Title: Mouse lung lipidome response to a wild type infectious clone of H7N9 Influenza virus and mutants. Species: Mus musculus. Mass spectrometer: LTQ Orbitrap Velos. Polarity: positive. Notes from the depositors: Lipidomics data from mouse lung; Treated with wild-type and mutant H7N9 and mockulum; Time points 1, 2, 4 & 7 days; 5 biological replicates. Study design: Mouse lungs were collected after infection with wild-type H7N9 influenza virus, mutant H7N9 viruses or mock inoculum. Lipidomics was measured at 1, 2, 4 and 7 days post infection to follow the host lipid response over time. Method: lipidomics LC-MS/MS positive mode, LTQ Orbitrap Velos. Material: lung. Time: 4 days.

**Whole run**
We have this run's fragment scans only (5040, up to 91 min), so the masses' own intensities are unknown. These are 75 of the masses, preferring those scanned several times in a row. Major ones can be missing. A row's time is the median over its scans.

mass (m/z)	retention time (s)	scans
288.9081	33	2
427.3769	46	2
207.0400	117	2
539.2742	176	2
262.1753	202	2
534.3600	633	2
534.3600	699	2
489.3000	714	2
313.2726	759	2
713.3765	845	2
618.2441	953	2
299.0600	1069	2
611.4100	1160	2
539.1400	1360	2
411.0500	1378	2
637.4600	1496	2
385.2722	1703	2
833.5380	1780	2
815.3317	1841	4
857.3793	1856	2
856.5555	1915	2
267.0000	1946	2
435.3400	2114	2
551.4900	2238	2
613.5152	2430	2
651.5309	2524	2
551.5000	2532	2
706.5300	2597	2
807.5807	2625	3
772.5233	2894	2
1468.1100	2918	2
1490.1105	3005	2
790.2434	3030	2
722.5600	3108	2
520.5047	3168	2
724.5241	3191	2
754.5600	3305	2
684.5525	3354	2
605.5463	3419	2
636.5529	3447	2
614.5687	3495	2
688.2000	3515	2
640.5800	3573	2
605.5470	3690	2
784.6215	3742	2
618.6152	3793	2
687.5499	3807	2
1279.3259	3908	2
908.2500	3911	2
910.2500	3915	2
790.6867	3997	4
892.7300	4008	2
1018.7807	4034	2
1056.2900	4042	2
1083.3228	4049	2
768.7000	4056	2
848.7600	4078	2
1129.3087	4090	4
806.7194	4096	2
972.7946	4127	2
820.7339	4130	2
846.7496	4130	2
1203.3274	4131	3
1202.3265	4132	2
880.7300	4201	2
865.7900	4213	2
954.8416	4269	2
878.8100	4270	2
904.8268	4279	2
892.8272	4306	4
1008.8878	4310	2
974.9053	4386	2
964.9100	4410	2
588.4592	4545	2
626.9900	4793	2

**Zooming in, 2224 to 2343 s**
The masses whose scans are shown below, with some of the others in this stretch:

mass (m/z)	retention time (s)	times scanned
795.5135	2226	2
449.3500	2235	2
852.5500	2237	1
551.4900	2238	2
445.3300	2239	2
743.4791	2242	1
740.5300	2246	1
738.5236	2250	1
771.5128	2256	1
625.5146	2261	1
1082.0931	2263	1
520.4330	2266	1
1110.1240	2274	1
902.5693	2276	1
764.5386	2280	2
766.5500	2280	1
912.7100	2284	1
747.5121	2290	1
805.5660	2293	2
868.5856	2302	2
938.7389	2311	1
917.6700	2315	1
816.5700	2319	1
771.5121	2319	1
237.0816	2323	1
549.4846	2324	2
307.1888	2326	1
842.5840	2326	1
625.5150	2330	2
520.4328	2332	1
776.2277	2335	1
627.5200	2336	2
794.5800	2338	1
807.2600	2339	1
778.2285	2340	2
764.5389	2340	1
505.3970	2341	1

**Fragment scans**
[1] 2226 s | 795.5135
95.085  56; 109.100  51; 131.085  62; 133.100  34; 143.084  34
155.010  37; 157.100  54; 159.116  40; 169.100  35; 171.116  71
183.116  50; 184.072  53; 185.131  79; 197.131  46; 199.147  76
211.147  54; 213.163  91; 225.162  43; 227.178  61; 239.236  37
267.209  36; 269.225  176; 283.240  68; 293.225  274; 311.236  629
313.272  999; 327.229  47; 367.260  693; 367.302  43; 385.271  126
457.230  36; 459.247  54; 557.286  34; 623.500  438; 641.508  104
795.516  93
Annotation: Assigned ions: 367.260 C18H40O5P+, 313.272 C19H37O3+, 311.236 C22H31O+, 293.225 C22H29+, 269.225 C20H29+, 213.163 C16H21+. C44H76O10P+; most likely C44H77O11P as [M+H-H2O]+. No structure assigned.

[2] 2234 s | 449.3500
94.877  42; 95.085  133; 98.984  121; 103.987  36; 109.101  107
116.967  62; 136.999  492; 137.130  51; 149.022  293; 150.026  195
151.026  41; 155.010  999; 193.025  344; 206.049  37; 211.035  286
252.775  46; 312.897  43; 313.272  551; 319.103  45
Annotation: Fragments with one fitting formula: 109.101 C8H13+, 95.085 C7H11+.

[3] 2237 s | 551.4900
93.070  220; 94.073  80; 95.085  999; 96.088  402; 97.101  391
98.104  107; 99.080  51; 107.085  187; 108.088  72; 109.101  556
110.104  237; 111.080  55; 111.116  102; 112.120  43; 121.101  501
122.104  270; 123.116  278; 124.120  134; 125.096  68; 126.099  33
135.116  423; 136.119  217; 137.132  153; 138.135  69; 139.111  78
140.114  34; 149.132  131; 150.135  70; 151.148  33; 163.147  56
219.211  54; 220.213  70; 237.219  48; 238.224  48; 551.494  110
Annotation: Fragments with one fitting formula: 135.116 C10H15+, 121.101 C9H13+, 109.101 C8H13+, 97.101 C7H13+, 95.085 C7H11+. Tentative formulas, best first: C37H63N2O+, score 0.17.

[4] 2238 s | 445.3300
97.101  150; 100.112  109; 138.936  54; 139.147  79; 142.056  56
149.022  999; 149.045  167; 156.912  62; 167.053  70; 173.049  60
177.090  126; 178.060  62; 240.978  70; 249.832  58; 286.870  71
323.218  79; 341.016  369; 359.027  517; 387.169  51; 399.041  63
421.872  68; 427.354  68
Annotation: Likely siloxane background ion.

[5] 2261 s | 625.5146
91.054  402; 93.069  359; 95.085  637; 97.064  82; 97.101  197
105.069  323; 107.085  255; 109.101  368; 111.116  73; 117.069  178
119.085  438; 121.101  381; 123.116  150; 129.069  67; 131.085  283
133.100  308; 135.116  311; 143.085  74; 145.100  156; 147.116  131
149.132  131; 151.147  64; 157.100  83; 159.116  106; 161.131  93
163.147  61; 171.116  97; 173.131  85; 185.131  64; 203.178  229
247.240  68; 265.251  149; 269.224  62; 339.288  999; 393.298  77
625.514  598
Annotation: Assigned ions: 339.288 C21H39O3+, 95.085 C7H11+. C41H69O4+; most likely C41H70O5 as [M+H-H2O]+. No structure assigned.

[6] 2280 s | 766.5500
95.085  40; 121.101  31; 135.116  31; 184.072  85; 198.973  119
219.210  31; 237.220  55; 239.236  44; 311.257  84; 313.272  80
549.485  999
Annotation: Assigned product ions: 549.485 C35H65O4+, 313.272 C19H37O3+, 311.257 C19H35O3+, 239.236 C16H31O+, 237.220 C16H29O+, 184.072 C5H15NO4P+. Tentative composition C40H81NO10P+.

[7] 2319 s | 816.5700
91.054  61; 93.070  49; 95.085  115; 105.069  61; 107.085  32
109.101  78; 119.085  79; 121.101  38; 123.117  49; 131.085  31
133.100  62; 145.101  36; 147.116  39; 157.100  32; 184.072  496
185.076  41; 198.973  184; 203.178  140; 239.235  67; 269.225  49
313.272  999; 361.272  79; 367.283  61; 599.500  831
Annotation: Fragments with one fitting formula: 133.100 C10H13+, 119.085 C9H11+, 109.101 C8H13+, 105.069 C8H9+, 95.085 C7H11+.

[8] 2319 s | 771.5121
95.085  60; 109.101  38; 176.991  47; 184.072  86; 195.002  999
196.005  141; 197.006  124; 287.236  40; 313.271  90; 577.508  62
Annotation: Tentative composition C40H77NaO10P+.

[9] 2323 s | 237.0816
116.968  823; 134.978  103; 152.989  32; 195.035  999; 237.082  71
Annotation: Likely inorganic or metal-containing ion.

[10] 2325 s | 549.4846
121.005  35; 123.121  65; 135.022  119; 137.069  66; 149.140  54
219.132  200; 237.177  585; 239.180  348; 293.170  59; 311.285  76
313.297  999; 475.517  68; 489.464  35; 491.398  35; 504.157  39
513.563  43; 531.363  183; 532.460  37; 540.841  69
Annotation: The ion is C35H65O4+. This scan alone may not settle the call. Much of the strong signal is not assigned to this ion.

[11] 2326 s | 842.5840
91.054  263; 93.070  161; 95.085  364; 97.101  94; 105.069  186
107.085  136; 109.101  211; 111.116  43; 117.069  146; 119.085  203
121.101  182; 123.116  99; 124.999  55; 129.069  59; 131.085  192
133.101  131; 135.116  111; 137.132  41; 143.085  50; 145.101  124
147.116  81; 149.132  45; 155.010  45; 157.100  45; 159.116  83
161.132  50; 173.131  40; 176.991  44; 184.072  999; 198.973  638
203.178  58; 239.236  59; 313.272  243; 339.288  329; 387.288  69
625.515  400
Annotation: Fragments with one fitting formula: 131.085 C10H11+, 119.085 C9H11+, 109.101 C8H13+, 95.085 C7H11+, 91.054 C7H7+. Possible markers: 91.054 (benzyl or tropylium).

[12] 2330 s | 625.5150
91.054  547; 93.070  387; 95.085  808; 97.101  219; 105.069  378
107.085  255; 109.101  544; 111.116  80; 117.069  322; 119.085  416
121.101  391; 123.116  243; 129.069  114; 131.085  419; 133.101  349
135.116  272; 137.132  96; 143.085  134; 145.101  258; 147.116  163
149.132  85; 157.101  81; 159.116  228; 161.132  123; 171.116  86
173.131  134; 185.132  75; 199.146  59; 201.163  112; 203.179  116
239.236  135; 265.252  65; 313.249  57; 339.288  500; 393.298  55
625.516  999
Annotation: Peaks explained: 339.288 C21H39O3+, 109.101 C8H13+, 95.085 C7H11+, 91.054 C7H7+. The ion is C41H69O4+.

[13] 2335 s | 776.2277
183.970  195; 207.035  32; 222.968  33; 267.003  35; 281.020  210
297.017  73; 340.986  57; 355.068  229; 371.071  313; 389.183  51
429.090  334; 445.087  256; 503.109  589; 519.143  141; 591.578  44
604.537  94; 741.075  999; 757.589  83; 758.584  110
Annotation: Likely siloxane background ion. This scan alone may not settle the call.

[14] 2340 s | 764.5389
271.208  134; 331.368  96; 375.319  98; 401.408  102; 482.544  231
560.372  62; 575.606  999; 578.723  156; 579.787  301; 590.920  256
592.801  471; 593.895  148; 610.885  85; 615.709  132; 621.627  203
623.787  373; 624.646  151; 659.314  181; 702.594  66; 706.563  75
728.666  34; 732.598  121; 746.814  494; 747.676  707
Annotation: Tentative composition C40H79NO10P+. This scan alone may not settle the call. Much of the strong signal is not assigned to this ion.

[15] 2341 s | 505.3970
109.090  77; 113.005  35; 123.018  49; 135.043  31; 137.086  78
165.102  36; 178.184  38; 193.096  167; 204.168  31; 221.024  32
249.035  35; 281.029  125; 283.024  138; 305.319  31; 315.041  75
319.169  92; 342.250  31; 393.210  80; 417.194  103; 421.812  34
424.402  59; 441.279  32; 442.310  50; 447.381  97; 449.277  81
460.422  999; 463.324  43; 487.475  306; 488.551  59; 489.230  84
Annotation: Tentative composition C30H53N2O4+. This scan alone may not settle the call. Much of the strong signal is not assigned to this ion.

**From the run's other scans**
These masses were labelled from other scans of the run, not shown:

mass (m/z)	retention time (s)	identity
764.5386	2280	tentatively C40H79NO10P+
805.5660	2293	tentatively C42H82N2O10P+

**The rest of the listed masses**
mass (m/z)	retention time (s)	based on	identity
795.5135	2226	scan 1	probably C44H77O11P [M+H-H2O]+
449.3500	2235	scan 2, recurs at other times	not assigned (perhaps background, or a peak's tail)
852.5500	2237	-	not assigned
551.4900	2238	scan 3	not assigned
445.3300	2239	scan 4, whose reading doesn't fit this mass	not assigned
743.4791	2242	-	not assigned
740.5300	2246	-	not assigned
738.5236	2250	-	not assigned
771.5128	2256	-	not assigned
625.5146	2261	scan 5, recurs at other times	probably C41H70O5 [M+H-H2O]+ (perhaps background, or a peak's tail)
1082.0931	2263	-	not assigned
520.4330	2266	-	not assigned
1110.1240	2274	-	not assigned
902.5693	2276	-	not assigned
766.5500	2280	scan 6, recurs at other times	tentatively C40H81NO10P+ (perhaps background, or a peak's tail)
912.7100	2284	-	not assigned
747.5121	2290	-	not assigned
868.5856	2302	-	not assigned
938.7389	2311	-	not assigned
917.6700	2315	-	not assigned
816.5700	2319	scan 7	not assigned
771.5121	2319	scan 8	tentatively C40H77NaO10P+
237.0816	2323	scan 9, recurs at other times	probably an inorganic or metal-containing ion (perhaps background, or a peak's tail)
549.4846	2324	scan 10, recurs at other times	probably C35H65O4+ (the spectrum may be mixed) (perhaps background, or a peak's tail)
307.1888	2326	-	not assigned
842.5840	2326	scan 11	not assigned
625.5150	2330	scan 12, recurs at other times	C41H69O4+ (perhaps background, or a peak's tail)
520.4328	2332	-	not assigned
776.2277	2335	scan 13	probably a siloxane background ion
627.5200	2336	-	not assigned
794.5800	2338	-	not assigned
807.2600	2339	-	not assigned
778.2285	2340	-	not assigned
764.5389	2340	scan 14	tentatively C40H79NO10P+ (the spectrum may be mixed)
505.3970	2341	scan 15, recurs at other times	tentatively C30H53N2O4+ (the spectrum may be mixed) (perhaps background, or a peak's tail)